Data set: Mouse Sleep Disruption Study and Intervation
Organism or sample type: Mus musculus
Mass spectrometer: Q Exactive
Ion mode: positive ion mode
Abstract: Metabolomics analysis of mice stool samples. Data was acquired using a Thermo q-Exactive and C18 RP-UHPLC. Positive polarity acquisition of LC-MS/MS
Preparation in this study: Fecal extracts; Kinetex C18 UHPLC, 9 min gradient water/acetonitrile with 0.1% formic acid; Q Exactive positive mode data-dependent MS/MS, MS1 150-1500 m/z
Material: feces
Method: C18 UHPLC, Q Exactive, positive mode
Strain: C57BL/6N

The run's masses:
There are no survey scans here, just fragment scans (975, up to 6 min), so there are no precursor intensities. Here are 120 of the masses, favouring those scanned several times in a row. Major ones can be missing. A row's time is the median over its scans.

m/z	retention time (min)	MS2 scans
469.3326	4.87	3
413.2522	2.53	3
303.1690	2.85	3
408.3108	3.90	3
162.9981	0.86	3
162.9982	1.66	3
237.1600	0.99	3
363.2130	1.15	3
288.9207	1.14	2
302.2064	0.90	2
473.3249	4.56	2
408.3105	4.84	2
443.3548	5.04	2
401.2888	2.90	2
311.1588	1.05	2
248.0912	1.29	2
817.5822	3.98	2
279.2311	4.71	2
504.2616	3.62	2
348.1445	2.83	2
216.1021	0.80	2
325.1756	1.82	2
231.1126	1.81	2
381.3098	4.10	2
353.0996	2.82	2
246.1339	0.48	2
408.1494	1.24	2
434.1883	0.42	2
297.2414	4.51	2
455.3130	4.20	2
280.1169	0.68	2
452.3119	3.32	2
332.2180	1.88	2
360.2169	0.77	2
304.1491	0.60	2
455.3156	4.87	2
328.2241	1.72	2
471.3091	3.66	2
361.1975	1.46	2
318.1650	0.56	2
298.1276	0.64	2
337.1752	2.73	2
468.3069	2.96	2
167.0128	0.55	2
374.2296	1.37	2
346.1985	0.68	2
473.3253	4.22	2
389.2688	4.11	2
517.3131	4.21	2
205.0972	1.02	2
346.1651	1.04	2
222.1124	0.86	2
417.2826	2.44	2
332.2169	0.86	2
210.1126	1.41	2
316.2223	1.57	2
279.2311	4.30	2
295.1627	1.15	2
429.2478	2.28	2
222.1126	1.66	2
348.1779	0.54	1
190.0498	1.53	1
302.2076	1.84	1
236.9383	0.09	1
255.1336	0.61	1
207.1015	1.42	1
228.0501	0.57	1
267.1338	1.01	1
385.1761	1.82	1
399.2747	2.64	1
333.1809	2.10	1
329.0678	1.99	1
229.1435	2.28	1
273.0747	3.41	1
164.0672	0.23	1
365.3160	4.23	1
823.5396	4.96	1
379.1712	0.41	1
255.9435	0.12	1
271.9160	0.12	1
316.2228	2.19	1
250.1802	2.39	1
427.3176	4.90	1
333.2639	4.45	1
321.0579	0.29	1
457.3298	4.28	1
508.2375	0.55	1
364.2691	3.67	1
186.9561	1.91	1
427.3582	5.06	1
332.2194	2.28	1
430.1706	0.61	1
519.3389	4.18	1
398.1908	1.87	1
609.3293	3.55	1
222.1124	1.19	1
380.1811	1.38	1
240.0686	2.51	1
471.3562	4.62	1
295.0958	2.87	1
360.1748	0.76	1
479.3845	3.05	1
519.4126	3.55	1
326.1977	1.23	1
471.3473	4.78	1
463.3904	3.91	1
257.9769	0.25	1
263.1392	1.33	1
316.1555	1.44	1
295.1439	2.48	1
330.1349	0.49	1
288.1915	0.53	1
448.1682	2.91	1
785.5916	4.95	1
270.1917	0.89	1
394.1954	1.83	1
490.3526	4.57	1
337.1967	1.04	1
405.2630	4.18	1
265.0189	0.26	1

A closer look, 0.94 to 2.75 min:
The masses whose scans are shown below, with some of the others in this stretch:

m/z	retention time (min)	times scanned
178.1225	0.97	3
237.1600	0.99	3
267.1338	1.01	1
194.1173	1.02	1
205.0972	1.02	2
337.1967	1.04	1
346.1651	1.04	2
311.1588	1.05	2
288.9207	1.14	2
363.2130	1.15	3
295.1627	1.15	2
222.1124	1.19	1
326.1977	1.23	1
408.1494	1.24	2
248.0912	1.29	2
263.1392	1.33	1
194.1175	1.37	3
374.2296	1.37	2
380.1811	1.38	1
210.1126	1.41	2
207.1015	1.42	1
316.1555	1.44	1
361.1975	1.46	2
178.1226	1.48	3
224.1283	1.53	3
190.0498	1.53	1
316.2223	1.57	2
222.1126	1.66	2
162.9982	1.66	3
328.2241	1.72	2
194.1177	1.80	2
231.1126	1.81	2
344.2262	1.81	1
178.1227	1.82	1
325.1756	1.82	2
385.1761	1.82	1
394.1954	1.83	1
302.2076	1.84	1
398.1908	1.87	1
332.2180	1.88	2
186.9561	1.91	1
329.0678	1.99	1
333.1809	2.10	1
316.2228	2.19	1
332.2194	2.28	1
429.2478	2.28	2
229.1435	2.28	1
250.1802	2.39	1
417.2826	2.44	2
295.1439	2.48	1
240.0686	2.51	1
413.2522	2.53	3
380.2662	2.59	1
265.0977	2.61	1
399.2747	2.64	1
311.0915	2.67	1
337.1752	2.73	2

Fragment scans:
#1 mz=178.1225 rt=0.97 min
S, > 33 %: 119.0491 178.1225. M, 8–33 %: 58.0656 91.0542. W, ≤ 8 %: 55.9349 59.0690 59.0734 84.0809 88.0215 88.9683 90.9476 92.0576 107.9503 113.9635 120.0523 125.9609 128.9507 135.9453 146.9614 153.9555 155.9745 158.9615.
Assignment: Composition C11H16NO+; not identified further. May be an in-source fragment. Confidence 1.00.
Peaks: 58.0656: C3H8N+ (C8H8O lost); 91.0542: C7H7+ (C4H9NO lost); 119.0491: C8H7O+ (C3H9N lost); 178.1225: C11H16NO+ (precursor)

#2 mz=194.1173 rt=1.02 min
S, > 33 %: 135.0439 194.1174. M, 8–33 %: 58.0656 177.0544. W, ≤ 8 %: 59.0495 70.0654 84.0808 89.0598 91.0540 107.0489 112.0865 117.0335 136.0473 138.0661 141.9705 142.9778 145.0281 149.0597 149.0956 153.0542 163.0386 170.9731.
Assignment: Composition C11H16NO2+; not identified further. Confidence 1.00.
Chance of each structure for C11H16NO2 [M]+: (4-carboxyphenyl)methyl-trimethylazanium, C[N+](C)(C)Cc1ccc(C(=O)O)cc1: 15%; none of these: 85%
Peaks: 58.0656: C3H8N+ (C8H8O2 lost); 70.0654: C4H8N+ (C7H8O2 lost); 107.0489: C7H7O+ (C4H9NO lost); 135.0439: C8H7O2+ (C3H9N lost); 149.0597: C9H9O2+ (C2H7N lost); 194.1174: C11H16NO2+ (precursor)

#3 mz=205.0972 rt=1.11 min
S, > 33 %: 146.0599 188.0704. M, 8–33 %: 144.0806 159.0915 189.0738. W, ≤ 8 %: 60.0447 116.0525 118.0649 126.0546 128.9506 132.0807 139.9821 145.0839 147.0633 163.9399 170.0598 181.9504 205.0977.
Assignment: Level 2: Tryptophan | C11H12N2O2 | [M+H]+ | NC(Cc1c[nH]c2ccccc12)C(=O)O Could also be O=C(O)CNCc1c[nH]c2ccccc12. (Indoles and derivatives).
Peaks: 118.0649: C8H8N+ (C3H5NO2 lost); 132.0807: C9H10N+ (C2H3NO2 lost); 144.0806: C10H10N+ (CH3NO2 lost); 146.0599: C9H8NO+ (C2H5NO lost); 159.0915: C10H11N2+ (CH2O2 lost); 170.0598: C11H8NO+ (H2O + NH3 lost); 188.0704: C11H10NO2+ (NH3 lost); 205.0977: C11H13N2O2+ (precursor)

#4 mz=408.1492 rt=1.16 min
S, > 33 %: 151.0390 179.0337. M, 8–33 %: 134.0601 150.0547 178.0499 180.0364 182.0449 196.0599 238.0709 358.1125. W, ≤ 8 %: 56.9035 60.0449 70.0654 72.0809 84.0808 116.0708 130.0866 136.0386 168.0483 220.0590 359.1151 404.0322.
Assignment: Likely formula C16H25NO11 ([M+H]+, ion C16H26NO11+). Confidence 0.91. Class: Organooxygen compounds.
Chance of each structure for C16H25NO11 [M+H]+: COC1(C(=O)O)CC(O)C(NC(C)=O)C(C(OC(C)=O)C(O)COC(C)=O)O1 (in silico): 8%; COC1(C(=O)O)CC(OC(C)=O)C(NC(C)=O)C(C(O)C(O)COC(C)=O)O1: 4%; none of these: 88%
Peaks: 60.0449: C2H6NO+; 70.0654: C4H8N+; 72.0809: C4H10N+; 84.0808: C5H10N+; 116.0708: C5H10NO2+; 134.0601: C8H8NO+; 136.0386: C7H6NO2+; 150.0547: C8H8NO2+; 151.0390: C8H7O3+; 178.0499: C9H8NO3+; 179.0337: C9H7O4+; 182.0449: C8H8NO4+; 196.0599: C9H10NO4+; 220.0590: C11H10NO4+; 358.1125: C15H20NO9+

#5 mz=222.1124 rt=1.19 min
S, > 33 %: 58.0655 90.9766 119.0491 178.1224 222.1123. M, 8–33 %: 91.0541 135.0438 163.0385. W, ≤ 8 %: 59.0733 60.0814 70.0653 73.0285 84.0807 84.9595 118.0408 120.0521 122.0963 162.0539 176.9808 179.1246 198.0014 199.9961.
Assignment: Composition C12H16NO3+; not identified further. Confidence 1.00.
Chance of each structure for C12H16NO3 [M]+: C[N+](C)(C)CC(=O)c1ccc(C(=O)O)cc1 (in silico): 9%; C[N+](C)(C)C(C(=O)O)C(=O)c1ccccc1 (in silico): 7%; none of these: 84%
Peaks: 58.0655: C3H8N+ (C9H8O3 lost); 70.0653: C4H8N+ (C8H8O3 lost); 84.0807: C5H10N+ (C7H6O3 lost); 91.0541: C7H7+ (C5H9NO3 lost); 119.0491: C8H7O+ (C4H9NO2 lost); 122.0963: C8H12N+ (C4H4O3 lost); 135.0438: C8H7O2+ (C4H9NO lost); 162.0539: C9H8NO2+ (C3H8O lost); 163.0385: C9H7O3+ (C3H9N lost); 178.1224: C11H16NO+ (CO2 lost); 222.1123: C12H16NO3+ (precursor)

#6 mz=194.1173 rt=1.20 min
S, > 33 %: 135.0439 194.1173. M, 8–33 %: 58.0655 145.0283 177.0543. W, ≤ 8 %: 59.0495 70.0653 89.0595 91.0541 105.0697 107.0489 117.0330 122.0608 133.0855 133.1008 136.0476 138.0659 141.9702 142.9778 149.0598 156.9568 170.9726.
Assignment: Composition C11H16NO2+; not identified further. Confidence 1.00.
Chance of each structure for C11H16NO2 [M]+: (4-carboxyphenyl)methyl-trimethylazanium, C[N+](C)(C)Cc1ccc(C(=O)O)cc1: 15%; none of these: 85%
Peaks: 58.0655: C3H8N+ (C8H8O2 lost); 107.0489: C7H7O+ (C4H9NO lost); 135.0439: C8H7O2+ (C3H9N lost); 194.1173: C11H16NO2+ (precursor)

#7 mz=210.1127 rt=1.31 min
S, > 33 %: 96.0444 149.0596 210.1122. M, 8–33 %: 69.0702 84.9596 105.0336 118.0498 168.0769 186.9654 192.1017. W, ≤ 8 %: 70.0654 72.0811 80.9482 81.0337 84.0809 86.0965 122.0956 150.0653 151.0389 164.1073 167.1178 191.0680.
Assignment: Composition C11H16NO3+; not identified further. Confidence 0.99.
Peaks: 69.0702: C5H9+ (C6H7NO3 lost); 70.0654: C4H8N+ (C7H8O3 lost); 72.0811: C4H10N+ (C7H6O3 lost); 81.0337: C5H5O+ (C6H11NO2 lost); 84.0809: C5H10N+ (C6H6O3 lost); 86.0965: C5H12N+ (C6H4O3 lost); 96.0444: C5H6NO+ (C6H10O2 lost); 105.0336: C7H5O+ (C4H11NO2 lost); 118.0498: C4H8NO3+ (C7H8 lost); 122.0956: C8H12N+ (C3H4O3 lost); 149.0596: C9H9O2+ (C2H7NO lost); 151.0389: C8H7O3+ (C3H9N lost); 164.1073: C10H14NO+ (CH2O2 lost); 192.1017: C11H14NO2+ (H2O lost); 210.1122: C11H16NO3+ (precursor)

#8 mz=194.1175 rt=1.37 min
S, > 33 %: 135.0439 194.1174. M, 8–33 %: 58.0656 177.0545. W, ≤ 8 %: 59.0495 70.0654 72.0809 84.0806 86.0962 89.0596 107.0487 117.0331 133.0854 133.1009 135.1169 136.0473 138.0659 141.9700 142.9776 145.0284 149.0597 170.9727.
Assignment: Composition C11H16NO2+; not identified further. Confidence 1.00.
Chance of each structure for C11H16NO2 [M]+: (4-carboxyphenyl)methyl-trimethylazanium, C[N+](C)(C)Cc1ccc(C(=O)O)cc1: 15%; none of these: 85%
Peaks: 58.0656: C3H8N+ (C8H8O2 lost); 135.0439: C8H7O2+ (C3H9N lost); 194.1174: C11H16NO2+ (precursor)

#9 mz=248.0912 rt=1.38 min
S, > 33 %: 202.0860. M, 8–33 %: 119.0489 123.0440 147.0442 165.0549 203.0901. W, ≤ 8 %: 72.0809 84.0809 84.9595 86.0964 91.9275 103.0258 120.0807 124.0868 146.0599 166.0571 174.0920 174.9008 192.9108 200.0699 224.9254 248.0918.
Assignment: Likely formula C13H13NO4 ([M+H]+, ion C13H14NO4+). Confidence 0.85.
Chance of each structure for C13H13NO4 [M+H]+: 2-(but-2-ynoylamino)-3-(4-hydroxyphenyl)propanoic acid, CC#CC(=O)NC(Cc1ccc(O)cc1)C(=O)O: 40%; none of these: 60%
Peaks: 84.0809: C5H10N+ (C8H4O4 lost); 119.0489: C8H7O+ (C5H7NO3 lost); 123.0440: C7H7O2+ (C6H7NO2 lost); 147.0442: C9H7O2+ (C4H7NO2 lost); 165.0549: C9H9O3+ (C4H5NO lost); 202.0860: C12H12NO2+ (CH2O2 lost); 248.0918: C13H14NO4+ (precursor)

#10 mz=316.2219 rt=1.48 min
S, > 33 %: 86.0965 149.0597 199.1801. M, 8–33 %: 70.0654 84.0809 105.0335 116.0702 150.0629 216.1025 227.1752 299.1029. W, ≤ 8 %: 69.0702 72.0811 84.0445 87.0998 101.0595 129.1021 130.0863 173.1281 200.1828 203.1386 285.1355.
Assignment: Likely formula C15H29N3O4 ([M+H]+, ion C15H30N3O4+). Confidence 0.98.
Peaks: 70.0654: C4H8N+; 72.0811: C4H10N+; 84.0809: C5H10N+; 86.0965: C5H12N+; 105.0335: C7H5O+; 116.0702: C5H10NO2+; 129.1021: C6H13N2O+ (C9H17NO3 lost); 149.0597: C9H9O2+; 173.1281: C8H17N2O2+ (C7H13NO2 lost); 199.1801: C11H23N2O+ (C4H7NO3 lost); 227.1752: C12H23N2O2+ (C3H7NO2 lost)

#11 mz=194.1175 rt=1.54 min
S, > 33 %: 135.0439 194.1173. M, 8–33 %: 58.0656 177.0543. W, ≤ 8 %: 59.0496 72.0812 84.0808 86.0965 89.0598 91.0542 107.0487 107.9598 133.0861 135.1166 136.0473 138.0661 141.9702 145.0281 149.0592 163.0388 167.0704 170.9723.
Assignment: Composition C11H16NO2+; not identified further. Confidence 1.00.
Chance of each structure for C11H16NO2 [M]+: (4-carboxyphenyl)methyl-trimethylazanium, C[N+](C)(C)Cc1ccc(C(=O)O)cc1: 15%; none of these: 85%
Peaks: 58.0656: C3H8N+ (C8H8O2 lost); 59.0496: C3H7O+ (C8H9NO lost); 135.0439: C8H7O2+ (C3H9N lost); 149.0592: C9H9O2+ (C2H7N lost); 194.1173: C11H16NO2+ (precursor)

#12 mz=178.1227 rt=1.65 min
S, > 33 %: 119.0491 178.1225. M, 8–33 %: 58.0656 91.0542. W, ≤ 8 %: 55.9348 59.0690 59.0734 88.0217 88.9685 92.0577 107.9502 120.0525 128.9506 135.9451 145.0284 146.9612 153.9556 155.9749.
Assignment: Composition C11H16NO+; not identified further. Confidence 1.00. Class: Benzene and substituted derivatives.
Chance of each structure for C11H16NO [M]+: (3-formylphenyl)methyl-trimethylazanium, C[N+](C)(C)Cc1cccc(C=O)c1: 34%; (2-formylphenyl)methyl-trimethylazanium, C[N+](C)(C)Cc1ccccc1C=O: 27%; trimethyl(phenacyl)azanium, C[N+](C)(C)CC(=O)c1ccccc1: 16%; (4-formylphenyl)methyl-trimethylazanium, C[N+](C)(C)Cc1ccc(C=O)cc1: 4%; none of these: 19%
Peaks: 58.0656: C3H8N+ (C8H8O lost); 91.0542: C7H7+ (C4H9NO lost); 119.0491: C8H7O+ (C3H9N lost); 178.1225: C11H16NO+ (precursor)

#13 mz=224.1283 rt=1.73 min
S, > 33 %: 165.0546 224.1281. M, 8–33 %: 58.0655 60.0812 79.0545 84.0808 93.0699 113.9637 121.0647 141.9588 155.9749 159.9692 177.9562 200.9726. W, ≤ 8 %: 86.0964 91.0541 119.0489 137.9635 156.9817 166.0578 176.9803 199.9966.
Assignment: Composition C12H18NO3+; not identified further. Confidence 1.00.
Peaks: 58.0655: C3H8N+ (C9H10O3 lost); 60.0812: C3H10N+ (C9H8O3 lost); 79.0545: C6H7+ (C6H11NO3 lost); 84.0808: C5H10N+ (C7H8O3 lost); 86.0964: C5H12N+ (C7H6O3 lost); 91.0541: C7H7+ (C5H11NO3 lost); 93.0699: C7H9+ (C5H9NO3 lost); 119.0489: C8H7O+ (C4H11NO2 lost); 121.0647: C8H9O+ (C4H9NO2 lost); 165.0546: C9H9O3+ (C3H9N lost); 224.1281: C12H18NO3+ (precursor)

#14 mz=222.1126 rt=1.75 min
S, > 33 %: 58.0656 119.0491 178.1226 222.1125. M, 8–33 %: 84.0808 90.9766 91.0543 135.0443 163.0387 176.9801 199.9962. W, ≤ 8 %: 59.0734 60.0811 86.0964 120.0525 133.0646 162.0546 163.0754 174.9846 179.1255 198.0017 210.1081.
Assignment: Composition C12H16NO3+; not identified further. Confidence 1.00.
Chance of each structure for C12H16NO3 [M]+: C[N+](C)(C)CC(=O)c1ccc(C(=O)O)cc1 (in silico): 9%; C[N+](C)(C)C(C(=O)O)C(=O)c1ccccc1 (in silico): 7%; none of these: 84%
Peaks: 58.0656: C3H8N+ (C9H8O3 lost); 84.0808: C5H10N+ (C7H6O3 lost); 91.0543: C7H7+ (C5H9NO3 lost); 119.0491: C8H7O+ (C4H9NO2 lost); 133.0646: C9H9O+ (C3H7NO2 lost); 135.0443: C8H7O2+ (C4H9NO lost); 162.0546: C9H8NO2+ (C3H8O lost); 163.0387: C9H7O3+ (C3H9N lost); 163.0754: C10H11O2+ (C2H5NO lost); 178.1226: C11H16NO+ (CO2 lost); 222.1125: C12H16NO3+ (precursor)

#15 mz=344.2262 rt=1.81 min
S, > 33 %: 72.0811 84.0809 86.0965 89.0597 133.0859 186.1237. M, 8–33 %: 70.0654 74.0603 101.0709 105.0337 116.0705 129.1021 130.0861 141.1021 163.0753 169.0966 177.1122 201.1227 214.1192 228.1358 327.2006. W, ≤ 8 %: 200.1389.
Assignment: Tentative composition C14H34NO8+. A better scan would help confirm this. Confidence 0.83.
Peaks: 89.0597: C4H9O2+; 105.0337: C7H5O+; 133.0859: C6H13O3+; 163.0753: C10H11O2+; 177.1122: C8H17O4+; 327.2006: C14H31O8+ (NH3 lost)

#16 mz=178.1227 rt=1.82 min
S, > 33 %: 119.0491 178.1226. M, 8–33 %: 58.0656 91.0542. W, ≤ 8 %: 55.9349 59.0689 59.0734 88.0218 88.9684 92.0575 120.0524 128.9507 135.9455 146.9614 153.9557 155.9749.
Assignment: Composition C11H16NO+; not identified further. Confidence 1.00. Class: Benzene and substituted derivatives.
Chance of each structure for C11H16NO [M]+: (3-formylphenyl)methyl-trimethylazanium, C[N+](C)(C)Cc1cccc(C=O)c1: 18%; (2-formylphenyl)methyl-trimethylazanium, C[N+](C)(C)Cc1ccccc1C=O: 18%; trimethyl(phenacyl)azanium, C[N+](C)(C)CC(=O)c1ccccc1: 16%; (4-formylphenyl)methyl-trimethylazanium, C[N+](C)(C)Cc1ccc(C=O)cc1: 4%; none of these: 44%
Peaks: 58.0656: C3H8N+ (C8H8O lost); 91.0542: C7H7+ (C4H9NO lost); 119.0491: C8H7O+ (C3H9N lost); 178.1226: C11H16NO+ (precursor)

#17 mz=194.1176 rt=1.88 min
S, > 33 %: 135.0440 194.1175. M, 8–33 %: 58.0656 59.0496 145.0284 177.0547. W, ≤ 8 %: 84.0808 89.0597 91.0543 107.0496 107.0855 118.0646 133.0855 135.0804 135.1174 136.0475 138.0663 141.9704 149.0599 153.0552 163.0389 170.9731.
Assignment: Composition C11H16NO2+; not identified further. Confidence 1.00.
Chance of each structure for C11H16NO2 [M]+: (4-carboxyphenyl)methyl-trimethylazanium, C[N+](C)(C)Cc1ccc(C(=O)O)cc1: 15%; none of these: 85%
Peaks: 58.0656: C3H8N+ (C8H8O2 lost); 59.0496: C3H7O+ (C8H9NO lost); 135.0440: C8H7O2+ (C3H9N lost); 149.0599: C9H9O2+ (C2H7N lost); 194.1175: C11H16NO2+ (precursor)

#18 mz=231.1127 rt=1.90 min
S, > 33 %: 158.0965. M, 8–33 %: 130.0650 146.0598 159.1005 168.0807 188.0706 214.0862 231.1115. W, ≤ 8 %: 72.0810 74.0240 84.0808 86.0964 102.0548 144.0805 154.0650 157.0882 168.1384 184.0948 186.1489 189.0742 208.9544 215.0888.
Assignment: Tetrahydroharman-3-carboxylic acid, C13H14N2O2, [M+H]+, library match (level 2). SMILES CC1NC(C(=O)O)Cc2c1[nH]c1ccccc21. Belongs to Alkaloids and derivatives / Harmala alkaloids.
Peaks: 74.0240: C2H4NO2+ (C11H11N lost); 102.0548: C4H8NO2+ (C9H7N lost); 130.0650: C9H8N+ indolylmethyl (quinolinium); 144.0805: C10H10N+ (C3H5NO2 lost); 146.0598: C9H8NO+ (C4H7NO lost); 154.0650: C11H8N+ (C2H7NO2 lost); 158.0965: C11H12N+ (C2H3NO2 lost); 168.0807: C12H10N+ (CH5NO2 lost); 188.0706: C11H10NO2+ (C2H5N lost); 214.0862: C13H12NO2+ (NH3 lost); 231.1115: C13H15N2O2+ (precursor)

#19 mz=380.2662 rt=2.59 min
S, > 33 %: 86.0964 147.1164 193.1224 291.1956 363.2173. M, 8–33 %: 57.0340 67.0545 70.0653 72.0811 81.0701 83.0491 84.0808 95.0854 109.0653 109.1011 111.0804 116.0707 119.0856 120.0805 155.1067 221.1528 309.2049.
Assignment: Tentative composition C18H38NO7+. A better scan would help confirm this. Confidence 0.64.
Peaks: 57.0340: C3H5O+; 67.0545: C5H7+; 81.0701: C6H9+; 83.0491: C5H7O+; 95.0854: C7H11+; 109.0653: C7H9O+; 109.1011: C8H13+; 111.0804: C7H11O+; 119.0856: C9H11+; 147.1164: C11H15+; 155.1067: C9H15O2+; 193.1224: C12H17O2+; 291.1956: C18H27O3+; 309.2049: C18H29O4+

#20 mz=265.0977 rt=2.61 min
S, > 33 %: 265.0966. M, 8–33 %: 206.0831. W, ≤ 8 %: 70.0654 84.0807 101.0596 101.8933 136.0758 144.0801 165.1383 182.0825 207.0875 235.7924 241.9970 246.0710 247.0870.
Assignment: Tentative composition C16H13N2O2+. A better scan would help confirm this.

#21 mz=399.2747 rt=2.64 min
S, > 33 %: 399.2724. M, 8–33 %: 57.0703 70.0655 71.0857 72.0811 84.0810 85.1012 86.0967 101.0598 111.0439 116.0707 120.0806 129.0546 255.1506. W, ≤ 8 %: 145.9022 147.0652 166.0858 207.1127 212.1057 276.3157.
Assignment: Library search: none. Formula: undetermined. By mass alone: 120.0806 C8H10N+, 116.0707 C5H10NO2+, 86.0967 C5H12N+, 85.1012 C6H13+, 84.0810 C5H10N+, 72.0811 C4H10N+, 71.0857 C5H11+, 70.0655 C4H8N+, 57.0703 C4H9+. Commonly read as 120.0806 (phenylalanine immonium), 86.0967 (leucine or isoleucine immonium), 84.0810 (lysine or pipecolate immonium), though other structures fit.

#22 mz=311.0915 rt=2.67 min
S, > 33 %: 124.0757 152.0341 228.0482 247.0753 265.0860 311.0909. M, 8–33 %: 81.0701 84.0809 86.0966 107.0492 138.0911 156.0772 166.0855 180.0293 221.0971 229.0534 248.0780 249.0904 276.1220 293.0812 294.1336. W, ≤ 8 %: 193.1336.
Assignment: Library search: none. Formula: undetermined. Precursor loses H2O to 293.0812, CH2O2 to 265.0860, CH2O2 + H2O to 247.0753. By mass alone: 86.0966 C5H12N+, 84.0809 C5H10N+, 81.0701 C6H9+. Commonly read as 86.0966 (leucine or isoleucine immonium), 84.0809 (lysine or pipecolate immonium), though other structures fit.

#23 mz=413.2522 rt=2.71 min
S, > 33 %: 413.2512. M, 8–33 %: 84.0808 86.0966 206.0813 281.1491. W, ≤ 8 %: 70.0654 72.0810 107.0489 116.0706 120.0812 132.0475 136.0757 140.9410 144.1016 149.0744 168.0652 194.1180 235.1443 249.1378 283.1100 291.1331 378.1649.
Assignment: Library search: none. Formula: undetermined. By mass alone: 120.0812 C8H10N+, 116.0706 C5H10NO2+, 86.0966 C5H12N+, 84.0808 C5H10N+, 72.0810 C4H10N+, 70.0654 C4H8N+. Commonly read as 86.0966 (leucine or isoleucine immonium), 84.0808 (lysine or pipecolate immonium), 70.0654 (proline immonium), though other structures fit.

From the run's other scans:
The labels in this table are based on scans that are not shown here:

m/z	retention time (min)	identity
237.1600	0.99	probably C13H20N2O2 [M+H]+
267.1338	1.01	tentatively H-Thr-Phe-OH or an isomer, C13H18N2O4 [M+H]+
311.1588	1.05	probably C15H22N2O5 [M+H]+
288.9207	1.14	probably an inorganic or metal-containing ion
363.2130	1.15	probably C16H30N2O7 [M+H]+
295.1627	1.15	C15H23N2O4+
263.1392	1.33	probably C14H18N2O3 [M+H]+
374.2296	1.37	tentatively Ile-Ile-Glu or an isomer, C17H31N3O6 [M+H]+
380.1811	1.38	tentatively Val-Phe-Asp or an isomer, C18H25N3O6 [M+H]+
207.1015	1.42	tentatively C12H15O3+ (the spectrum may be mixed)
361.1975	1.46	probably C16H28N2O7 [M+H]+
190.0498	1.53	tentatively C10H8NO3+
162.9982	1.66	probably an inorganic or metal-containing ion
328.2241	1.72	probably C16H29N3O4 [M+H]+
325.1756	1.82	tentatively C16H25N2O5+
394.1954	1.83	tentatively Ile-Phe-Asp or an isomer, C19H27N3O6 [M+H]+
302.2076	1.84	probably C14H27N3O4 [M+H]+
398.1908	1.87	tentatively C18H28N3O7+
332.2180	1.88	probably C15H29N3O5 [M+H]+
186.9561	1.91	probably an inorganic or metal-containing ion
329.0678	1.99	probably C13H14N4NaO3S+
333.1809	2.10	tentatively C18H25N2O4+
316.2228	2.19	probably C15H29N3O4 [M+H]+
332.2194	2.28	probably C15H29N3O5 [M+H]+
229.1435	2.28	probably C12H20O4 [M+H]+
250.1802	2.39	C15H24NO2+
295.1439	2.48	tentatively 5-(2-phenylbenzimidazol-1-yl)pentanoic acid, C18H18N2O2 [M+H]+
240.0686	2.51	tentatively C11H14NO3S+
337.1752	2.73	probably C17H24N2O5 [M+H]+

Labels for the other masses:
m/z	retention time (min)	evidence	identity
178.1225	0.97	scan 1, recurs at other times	C11H16NO+ (perhaps background, or a peak's tail)
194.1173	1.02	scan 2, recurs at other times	C11H16NO2+ (perhaps background, or a peak's tail)
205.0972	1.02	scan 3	putatively Tryptophan or an isomer, C11H12N2O2 [M+H]+
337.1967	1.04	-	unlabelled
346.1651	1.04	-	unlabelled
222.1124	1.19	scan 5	C12H16NO3+
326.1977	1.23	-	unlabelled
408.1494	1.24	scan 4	probably C16H25NO11 [M+H]+
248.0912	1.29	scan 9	probably C13H13NO4 [M+H]+
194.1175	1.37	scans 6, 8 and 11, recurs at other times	C11H16NO2+ (perhaps background, or a peak's tail)
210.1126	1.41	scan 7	C11H16NO3+
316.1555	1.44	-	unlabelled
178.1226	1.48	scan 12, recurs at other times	C11H16NO+ (perhaps background, or a peak's tail)
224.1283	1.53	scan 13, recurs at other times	C12H18NO3+ (perhaps background, or a peak's tail)
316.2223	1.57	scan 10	probably C15H29N3O4 [M+H]+
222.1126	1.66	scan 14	C12H16NO3+
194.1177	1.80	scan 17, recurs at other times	C11H16NO2+ (perhaps background, or a peak's tail)
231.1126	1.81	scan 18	putatively Tetrahydroharman-3-carboxylic acid, C13H14N2O2 [M+H]+
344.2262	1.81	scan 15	tentatively C14H34NO8+
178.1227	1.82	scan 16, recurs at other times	C11H16NO+ (perhaps background, or a peak's tail)
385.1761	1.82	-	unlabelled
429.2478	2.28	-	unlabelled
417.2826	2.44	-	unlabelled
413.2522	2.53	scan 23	unlabelled
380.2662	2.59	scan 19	tentatively C18H38NO7+
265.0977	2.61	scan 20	tentatively C16H13N2O2+
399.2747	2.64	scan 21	unlabelled
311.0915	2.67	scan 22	unlabelled